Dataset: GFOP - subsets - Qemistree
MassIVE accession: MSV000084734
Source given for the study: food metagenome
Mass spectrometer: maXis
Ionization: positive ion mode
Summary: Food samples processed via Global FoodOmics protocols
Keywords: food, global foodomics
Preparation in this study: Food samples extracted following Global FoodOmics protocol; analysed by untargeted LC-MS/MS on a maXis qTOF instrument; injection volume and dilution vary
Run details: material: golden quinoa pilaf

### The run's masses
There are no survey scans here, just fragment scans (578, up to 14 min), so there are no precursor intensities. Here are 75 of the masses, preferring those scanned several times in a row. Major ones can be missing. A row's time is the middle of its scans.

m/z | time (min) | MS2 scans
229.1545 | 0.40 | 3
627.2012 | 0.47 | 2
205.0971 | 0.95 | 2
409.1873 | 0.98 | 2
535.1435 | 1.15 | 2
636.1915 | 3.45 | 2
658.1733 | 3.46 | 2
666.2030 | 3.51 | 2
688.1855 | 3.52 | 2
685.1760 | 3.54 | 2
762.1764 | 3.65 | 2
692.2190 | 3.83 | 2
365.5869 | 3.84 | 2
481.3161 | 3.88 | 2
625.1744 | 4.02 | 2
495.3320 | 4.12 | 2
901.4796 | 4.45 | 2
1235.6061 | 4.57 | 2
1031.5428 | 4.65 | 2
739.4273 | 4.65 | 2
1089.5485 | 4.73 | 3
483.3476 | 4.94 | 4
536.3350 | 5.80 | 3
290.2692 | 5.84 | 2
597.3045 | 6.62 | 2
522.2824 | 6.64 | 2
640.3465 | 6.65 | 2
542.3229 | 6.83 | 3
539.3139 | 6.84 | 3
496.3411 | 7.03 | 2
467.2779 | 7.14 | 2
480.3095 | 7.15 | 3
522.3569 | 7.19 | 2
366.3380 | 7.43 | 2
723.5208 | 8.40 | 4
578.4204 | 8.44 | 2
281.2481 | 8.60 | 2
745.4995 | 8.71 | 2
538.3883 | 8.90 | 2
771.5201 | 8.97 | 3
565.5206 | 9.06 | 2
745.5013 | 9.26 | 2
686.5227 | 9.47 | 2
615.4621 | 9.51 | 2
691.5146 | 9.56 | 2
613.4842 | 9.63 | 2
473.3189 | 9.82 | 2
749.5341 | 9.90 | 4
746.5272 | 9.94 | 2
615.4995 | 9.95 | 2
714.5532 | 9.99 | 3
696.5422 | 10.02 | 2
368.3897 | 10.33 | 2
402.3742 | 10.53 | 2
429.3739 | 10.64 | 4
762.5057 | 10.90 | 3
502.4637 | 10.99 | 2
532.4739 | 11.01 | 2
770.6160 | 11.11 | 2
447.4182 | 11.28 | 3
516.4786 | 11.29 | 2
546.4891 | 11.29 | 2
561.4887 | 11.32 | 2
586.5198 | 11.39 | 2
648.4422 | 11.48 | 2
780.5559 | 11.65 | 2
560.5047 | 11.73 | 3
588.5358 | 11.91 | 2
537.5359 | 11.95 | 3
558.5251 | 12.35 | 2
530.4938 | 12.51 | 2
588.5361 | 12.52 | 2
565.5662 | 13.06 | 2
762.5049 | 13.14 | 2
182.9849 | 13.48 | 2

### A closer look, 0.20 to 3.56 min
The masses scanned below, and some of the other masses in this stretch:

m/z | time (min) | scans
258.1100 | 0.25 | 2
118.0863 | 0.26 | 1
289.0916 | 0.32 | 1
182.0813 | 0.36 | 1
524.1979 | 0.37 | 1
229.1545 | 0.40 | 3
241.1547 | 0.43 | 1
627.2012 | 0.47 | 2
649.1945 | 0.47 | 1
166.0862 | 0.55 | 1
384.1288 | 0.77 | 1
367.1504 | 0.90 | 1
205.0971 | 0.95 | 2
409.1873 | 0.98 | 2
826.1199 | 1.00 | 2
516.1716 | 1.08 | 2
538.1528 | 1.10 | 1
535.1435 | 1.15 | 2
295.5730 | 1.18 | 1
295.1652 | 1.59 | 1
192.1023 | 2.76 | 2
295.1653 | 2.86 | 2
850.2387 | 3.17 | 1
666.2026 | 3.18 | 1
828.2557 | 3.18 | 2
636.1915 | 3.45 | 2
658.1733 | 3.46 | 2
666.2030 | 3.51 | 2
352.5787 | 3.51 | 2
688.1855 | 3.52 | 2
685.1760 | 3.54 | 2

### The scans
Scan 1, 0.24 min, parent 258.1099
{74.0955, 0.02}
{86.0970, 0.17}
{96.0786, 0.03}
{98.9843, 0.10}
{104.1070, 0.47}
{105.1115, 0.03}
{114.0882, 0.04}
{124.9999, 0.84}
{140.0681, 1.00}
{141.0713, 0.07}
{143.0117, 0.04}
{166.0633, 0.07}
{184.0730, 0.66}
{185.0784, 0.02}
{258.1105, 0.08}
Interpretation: Ion formula C8H21NO6P+; adduct and structure open. Class: Glycerophospholipids.
Annotated peaks: 86.0970 C5H12N+ | 98.9843 H4O4P+ | 104.1070 C5H14NO+ | 124.9999 C2H6O4P+ | 166.0633 C5H13NO3P+ (C3H8O3 lost) | 184.0730 C5H15NO4P+ (C3H6O2 lost) | 258.1105 C8H21NO6P+ precursor

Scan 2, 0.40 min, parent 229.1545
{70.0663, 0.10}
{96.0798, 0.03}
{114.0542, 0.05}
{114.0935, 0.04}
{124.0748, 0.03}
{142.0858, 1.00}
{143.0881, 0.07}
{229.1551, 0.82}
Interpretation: Ion formula C11H21N2O3+; adduct and structure open. This scan alone may not settle the call.
Annotated peaks: 114.0542 C5H8NO2+ | 142.0858 C7H12NO2+ (C4H9NO lost) | 229.1551 C11H21N2O3+ precursor

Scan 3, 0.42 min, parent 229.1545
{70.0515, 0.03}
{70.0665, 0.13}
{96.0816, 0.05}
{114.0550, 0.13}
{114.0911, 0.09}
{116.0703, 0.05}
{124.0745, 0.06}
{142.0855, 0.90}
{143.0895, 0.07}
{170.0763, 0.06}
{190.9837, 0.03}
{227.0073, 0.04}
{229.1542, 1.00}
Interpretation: Ion formula C11H21N2O3+; adduct and structure open. This scan alone may not settle the call.
Annotated peaks: 96.0816 C6H10N+ | 114.0550 C5H8NO2+ | 114.0911 C6H12NO+ | 116.0703 C5H10NO2+ | 142.0855 C7H12NO2+ (C4H9NO lost) | 229.1542 C11H21N2O3+ precursor

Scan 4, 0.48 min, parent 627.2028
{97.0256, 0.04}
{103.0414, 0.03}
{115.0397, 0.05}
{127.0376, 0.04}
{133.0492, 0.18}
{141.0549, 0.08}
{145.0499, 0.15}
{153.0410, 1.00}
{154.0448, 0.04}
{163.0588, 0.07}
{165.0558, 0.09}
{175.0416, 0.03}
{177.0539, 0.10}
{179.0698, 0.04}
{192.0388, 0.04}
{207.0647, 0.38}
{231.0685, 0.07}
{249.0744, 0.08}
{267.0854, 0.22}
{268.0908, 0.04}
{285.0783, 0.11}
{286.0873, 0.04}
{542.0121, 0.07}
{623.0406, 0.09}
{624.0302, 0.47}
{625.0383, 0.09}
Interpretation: Small ions: 141.0549 C7H9O3+, 115.0397 C5H7O3+.

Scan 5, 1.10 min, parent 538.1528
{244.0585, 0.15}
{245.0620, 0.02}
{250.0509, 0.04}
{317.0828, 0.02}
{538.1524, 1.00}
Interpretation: C22H29NNaO13+; most likely C22H29NO13 as [M+Na]+. No structure assigned.
Annotated peaks: 244.0585 C11H11NNaO4+ | 250.0509 C15H8NO3+ | 538.1524 C22H29NNaO13+ precursor

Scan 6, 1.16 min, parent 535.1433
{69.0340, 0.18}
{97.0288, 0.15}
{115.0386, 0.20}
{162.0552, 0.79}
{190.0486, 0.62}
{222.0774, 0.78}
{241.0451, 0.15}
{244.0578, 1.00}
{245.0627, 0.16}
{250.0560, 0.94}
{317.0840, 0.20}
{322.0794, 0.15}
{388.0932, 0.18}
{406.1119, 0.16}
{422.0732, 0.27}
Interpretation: Small ions: 115.0386 C5H7O3+, 97.0288 C5H5O2+, 69.0340 C4H5O+.

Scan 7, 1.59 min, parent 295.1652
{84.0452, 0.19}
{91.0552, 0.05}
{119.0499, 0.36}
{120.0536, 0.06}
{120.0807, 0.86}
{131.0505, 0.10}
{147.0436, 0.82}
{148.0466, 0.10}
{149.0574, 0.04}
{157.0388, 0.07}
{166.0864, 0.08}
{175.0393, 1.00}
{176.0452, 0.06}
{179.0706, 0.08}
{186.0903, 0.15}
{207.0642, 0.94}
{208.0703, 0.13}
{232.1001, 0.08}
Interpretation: Ion formula C15H23N2O4+; adduct and structure open.

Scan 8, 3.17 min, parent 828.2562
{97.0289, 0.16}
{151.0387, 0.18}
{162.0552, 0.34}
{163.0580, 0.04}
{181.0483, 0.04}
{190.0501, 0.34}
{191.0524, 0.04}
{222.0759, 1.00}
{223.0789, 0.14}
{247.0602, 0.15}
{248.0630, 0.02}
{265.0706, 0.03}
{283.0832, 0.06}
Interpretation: Tentative composition C36H46NO21+. This ion alone may not settle the call.
Annotated peaks: 97.0289 C5H5O2+ | 151.0387 C8H7O3+ | 162.0552 C9H8NO2+ | 190.0501 C10H8NO3+ | 222.0759 C11H12NO4+ | 247.0602 C13H11O5+

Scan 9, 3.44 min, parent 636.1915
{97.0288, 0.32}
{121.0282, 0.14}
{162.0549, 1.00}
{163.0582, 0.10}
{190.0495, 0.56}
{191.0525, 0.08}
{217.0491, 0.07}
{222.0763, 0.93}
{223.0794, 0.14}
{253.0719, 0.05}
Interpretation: Tentative composition C29H34NO15+.
Annotated peaks: 97.0288 C5H5O2+ | 121.0282 C7H5O2+ | 162.0549 C9H8NO2+ | 190.0495 C10H8NO3+ | 217.0491 C12H9O4+ | 222.0763 C11H12NO4+ | 253.0719 C12H13O6+

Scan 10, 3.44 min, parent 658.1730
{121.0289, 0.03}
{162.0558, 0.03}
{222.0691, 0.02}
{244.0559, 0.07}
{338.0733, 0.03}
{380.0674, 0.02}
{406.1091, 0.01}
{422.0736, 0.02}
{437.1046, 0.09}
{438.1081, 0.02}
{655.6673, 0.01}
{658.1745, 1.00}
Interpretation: Tentative composition C29H33NNaO15+. This ion alone may not settle the call.
Annotated peaks: 121.0289 C7H5O2+ | 162.0558 C9H8NO2+ | 338.0733 C11H16NO11+ | 380.0674 C9H18NO15+ | 406.1091 C26H16NO4+ | 422.0736 C18H16NO11+ | 658.1745 C29H33NNaO15+ precursor

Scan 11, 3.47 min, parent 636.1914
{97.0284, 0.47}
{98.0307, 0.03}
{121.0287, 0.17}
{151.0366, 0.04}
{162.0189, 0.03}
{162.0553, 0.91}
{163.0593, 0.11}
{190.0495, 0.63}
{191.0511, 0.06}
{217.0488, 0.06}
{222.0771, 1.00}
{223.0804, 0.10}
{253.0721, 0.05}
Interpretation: Tentative composition C29H34NO15+.
Annotated peaks: 97.0284 C5H5O2+ | 121.0287 C7H5O2+ | 162.0553 C9H8NO2+ | 190.0495 C10H8NO3+ | 217.0488 C12H9O4+ | 222.0771 C11H12NO4+ | 253.0721 C12H13O6+

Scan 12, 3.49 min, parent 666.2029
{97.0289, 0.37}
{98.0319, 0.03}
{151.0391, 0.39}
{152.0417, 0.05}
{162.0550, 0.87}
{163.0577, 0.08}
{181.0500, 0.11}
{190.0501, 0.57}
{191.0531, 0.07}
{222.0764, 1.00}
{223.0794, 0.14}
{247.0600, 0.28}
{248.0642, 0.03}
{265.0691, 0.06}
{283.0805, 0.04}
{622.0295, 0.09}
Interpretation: C30H36NO16+; most likely C30H35NO16 as [M+H]+. No structure assigned. Class: Tannins.
Annotated peaks: 97.0289 C5H5O2+ | 151.0391 C8H7O3+ | 162.0550 C9H8NO2+ | 181.0500 C9H9O4+ | 190.0501 C10H8NO3+ | 222.0764 C11H12NO4+ | 247.0600 C13H11O5+

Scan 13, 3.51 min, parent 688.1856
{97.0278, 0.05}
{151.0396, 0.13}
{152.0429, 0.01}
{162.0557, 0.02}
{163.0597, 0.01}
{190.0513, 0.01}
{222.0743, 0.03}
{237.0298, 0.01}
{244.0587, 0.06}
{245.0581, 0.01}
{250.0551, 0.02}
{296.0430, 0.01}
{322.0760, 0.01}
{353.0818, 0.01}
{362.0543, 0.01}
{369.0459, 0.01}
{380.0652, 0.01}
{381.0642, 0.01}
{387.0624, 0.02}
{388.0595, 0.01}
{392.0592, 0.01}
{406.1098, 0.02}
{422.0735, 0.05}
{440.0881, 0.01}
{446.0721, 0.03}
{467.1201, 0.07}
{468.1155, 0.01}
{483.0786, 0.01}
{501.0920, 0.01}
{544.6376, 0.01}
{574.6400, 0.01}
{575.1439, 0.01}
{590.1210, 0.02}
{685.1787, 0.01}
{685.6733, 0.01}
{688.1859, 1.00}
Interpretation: Comes out with scan 12, and together they fit one molecule, C30H35NO16, as [M+H]+ there and [M+Na]+ here. The ion is then C30H35NNaO16+.
Annotated peaks: 97.0278 C5H5O2+ | 151.0396 C8H7O3+ | 162.0557 C9H8NO2+ | 222.0743 C9H13NNaO4+ | 244.0587 C11H11NNaO4+ | 245.0581 C15H10NaO2+ | 250.0551 C8H12NO8+ | 353.0818 C23H13O4+ | 362.0543 C7H17NNaO14+ | 369.0459 C15H13O11+ | 381.0642 C11H18NaO13+ | 392.0592 C15H15NNaO10+ | 406.1098 C17H21NNaO9+ | 422.0735 C18H16NO11+ | 446.0721 C20H16NO11+ | 467.1201 C21H23O12+ | 468.1155 C20H22NO12+ | 483.0786 C20H19O14+ | 688.1859 C30H35NNaO16+ precursor

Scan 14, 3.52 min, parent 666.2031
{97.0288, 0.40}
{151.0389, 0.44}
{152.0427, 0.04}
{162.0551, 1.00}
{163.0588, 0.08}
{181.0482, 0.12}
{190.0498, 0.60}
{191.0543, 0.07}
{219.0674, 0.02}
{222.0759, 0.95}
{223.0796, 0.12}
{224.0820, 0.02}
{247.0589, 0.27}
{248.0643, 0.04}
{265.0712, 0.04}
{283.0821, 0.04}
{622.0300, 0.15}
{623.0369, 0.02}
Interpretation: C30H36NO16+; most likely C30H35NO16 as [M+H]+. No structure assigned. Class: Tannins.
Annotated peaks: 97.0288 C5H5O2+ | 151.0389 C8H7O3+ | 162.0551 C9H8NO2+ | 190.0498 C10H8NO3+ | 222.0759 C11H12NO4+ | 265.0712 C13H13O6+

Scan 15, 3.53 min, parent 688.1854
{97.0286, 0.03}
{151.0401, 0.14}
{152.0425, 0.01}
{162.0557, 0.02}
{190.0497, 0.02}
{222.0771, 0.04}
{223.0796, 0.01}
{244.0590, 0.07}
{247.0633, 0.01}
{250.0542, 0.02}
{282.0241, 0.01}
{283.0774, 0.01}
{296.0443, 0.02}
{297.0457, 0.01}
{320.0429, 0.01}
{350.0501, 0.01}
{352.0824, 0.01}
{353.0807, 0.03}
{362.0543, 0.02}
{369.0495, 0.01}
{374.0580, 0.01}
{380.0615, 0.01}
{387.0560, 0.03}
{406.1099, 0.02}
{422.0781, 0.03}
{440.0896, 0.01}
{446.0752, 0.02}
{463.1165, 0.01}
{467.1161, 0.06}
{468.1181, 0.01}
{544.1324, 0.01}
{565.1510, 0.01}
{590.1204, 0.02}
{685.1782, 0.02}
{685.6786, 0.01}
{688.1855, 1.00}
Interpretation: Elutes with scan 12, and the two masses fit one molecule, C30H35NO16, as [M+H]+ there and [M+Na]+ here. So this ion is probably C30H35NNaO16+.
Annotated peaks: 97.0286 C5H5O2+ | 151.0401 C8H7O3+ | 162.0557 C9H8NO2+ | 190.0497 C10H8NO3+ | 222.0771 C11H12NO4+ | 244.0590 C11H11NNaO4+ | 250.0542 C6H13NNaO8+ | 282.0241 C11H8NO8+ | 352.0824 C19H14NO6+ | 353.0807 C23H13O4+ | 362.0543 C7H17NNaO14+ | 380.0615 C16H14NO10+ | 387.0560 C15H15O12+ | 406.1099 C17H21NNaO9+ | 422.0781 C11H20NO16+ | 446.0752 C11H21NNaO16+ | 467.1161 C19H24NaO12+ | 544.1324 C22H26NO15+ | 565.1510 C24H30NaO14+

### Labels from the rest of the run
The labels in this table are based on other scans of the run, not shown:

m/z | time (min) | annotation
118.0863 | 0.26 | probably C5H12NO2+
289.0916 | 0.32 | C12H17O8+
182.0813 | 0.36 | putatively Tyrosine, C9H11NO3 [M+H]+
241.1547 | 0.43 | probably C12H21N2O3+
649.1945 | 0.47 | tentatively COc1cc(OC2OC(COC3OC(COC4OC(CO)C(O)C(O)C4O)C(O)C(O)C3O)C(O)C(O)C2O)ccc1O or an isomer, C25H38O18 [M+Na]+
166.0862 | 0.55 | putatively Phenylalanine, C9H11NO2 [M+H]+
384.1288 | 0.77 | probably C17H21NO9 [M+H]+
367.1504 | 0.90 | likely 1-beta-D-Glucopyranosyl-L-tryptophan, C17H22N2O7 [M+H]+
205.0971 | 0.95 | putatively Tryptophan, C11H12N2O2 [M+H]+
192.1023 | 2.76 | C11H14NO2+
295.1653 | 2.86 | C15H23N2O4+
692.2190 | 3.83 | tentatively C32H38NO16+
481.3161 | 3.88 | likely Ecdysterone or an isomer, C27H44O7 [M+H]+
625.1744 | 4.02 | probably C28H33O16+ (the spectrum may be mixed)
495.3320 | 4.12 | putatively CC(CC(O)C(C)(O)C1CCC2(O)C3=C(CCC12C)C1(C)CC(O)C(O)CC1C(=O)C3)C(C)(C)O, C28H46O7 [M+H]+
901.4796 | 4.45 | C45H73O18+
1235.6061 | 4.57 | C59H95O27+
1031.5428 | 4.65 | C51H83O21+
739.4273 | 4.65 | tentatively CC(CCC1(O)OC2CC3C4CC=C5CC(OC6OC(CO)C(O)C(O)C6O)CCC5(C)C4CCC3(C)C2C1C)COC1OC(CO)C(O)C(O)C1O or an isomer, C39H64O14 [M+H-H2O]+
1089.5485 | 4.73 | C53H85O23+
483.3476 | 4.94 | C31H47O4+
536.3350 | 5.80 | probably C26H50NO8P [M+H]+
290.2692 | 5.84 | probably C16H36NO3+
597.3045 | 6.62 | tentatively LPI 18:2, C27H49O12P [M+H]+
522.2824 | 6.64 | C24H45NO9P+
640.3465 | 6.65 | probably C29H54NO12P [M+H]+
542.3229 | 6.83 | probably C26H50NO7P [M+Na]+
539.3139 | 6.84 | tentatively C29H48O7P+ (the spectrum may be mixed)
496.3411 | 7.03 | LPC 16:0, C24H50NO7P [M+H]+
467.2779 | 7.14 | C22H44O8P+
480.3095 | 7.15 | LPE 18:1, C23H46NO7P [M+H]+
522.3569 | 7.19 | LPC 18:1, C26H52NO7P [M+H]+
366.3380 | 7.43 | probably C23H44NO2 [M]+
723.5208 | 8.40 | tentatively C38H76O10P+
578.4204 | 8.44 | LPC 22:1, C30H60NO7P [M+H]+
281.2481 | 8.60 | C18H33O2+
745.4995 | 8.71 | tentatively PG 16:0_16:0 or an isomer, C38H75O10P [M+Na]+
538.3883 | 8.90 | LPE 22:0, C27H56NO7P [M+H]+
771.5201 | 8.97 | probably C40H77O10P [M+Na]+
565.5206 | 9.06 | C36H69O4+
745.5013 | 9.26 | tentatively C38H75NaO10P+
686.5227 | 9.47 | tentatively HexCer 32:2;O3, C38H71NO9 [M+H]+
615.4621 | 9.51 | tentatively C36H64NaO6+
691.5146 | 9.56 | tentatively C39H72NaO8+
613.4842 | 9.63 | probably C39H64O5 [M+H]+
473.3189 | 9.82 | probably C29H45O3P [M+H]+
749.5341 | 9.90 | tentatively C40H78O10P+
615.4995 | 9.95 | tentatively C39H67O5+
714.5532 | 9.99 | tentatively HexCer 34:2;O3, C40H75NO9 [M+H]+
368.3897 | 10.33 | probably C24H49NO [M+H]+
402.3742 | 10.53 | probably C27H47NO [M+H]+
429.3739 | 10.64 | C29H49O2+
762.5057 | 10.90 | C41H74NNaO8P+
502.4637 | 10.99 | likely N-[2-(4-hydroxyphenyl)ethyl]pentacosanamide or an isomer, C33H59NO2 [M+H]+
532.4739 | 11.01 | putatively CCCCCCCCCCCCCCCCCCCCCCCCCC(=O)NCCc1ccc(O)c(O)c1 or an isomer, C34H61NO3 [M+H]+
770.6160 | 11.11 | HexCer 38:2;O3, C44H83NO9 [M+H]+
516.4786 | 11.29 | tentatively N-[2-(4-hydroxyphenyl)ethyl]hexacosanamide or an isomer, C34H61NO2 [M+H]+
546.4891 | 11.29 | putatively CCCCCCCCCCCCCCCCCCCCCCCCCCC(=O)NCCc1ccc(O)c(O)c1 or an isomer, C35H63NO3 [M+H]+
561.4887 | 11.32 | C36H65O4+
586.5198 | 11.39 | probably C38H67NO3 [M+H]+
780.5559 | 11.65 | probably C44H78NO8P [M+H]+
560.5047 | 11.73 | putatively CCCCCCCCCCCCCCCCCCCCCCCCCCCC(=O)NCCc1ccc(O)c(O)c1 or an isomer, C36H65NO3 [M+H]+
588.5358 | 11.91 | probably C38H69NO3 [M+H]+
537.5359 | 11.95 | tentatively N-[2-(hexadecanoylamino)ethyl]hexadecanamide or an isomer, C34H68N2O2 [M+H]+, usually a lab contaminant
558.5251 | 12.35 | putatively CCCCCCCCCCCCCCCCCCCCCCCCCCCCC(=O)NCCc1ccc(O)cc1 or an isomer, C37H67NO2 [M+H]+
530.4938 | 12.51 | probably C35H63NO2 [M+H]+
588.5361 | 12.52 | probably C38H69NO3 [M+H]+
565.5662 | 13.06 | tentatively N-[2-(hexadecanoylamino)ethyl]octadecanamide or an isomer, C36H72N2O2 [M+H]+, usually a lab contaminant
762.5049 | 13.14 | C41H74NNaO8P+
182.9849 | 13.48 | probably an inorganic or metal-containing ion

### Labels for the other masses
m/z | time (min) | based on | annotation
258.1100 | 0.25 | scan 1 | C8H21NO6P+
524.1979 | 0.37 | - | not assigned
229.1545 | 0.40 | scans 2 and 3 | probably C11H21N2O3+
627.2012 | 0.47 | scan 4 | not assigned
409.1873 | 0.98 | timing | probably [2M+H]+ of the molecule that gives 205.0971 (putatively Tryptophan)
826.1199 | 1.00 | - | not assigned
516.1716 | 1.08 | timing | probably [M+H]+ of the molecule that gives 538.1528 (C22H29NO13)
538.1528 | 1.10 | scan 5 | probably C22H29NO13 [M+Na]+
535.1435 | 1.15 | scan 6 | not assigned
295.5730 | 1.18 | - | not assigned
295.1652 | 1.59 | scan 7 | probably C15H23N2O4+
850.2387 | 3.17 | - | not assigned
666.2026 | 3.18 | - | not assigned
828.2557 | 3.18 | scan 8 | tentatively C36H46NO21+
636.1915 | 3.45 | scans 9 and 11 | tentatively C29H34NO15+
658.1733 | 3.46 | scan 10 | tentatively C29H33NNaO15+
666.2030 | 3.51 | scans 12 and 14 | probably C30H35NO16 [M+H]+
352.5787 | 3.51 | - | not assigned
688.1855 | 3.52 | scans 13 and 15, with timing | probably [M+Na]+ of the molecule that gives 666.2030 (C30H35NO16)
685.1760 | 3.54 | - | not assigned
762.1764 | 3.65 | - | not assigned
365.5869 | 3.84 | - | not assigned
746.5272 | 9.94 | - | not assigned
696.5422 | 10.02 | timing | probably [M+H-H2O]+ of the molecule that gives 714.5532 (tentatively HexCer 34:2;O3)
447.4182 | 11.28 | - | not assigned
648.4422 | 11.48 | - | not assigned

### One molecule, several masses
- At 0.95 min, 2 masses probably come from one molecule, putatively Tryptophan (C11H12N2O2): 205.0971 [M+H]+ and 409.1873 [2M+H]+.
- At 1.10 min, 2 masses probably come from one molecule, C22H29NO13: 538.1528 [M+Na]+ and 516.1716 [M+H]+.
- At 3.51 min, 2 masses probably come from one molecule, C30H35NO16: 666.2030 [M+H]+ and 688.1855 [M+Na]+.
- At 9.99 min, 2 masses probably come from one molecule, tentatively HexCer 34:2;O3 (C40H75NO9): 714.5532 [M+H]+ and 696.5422 [M+H-H2O]+.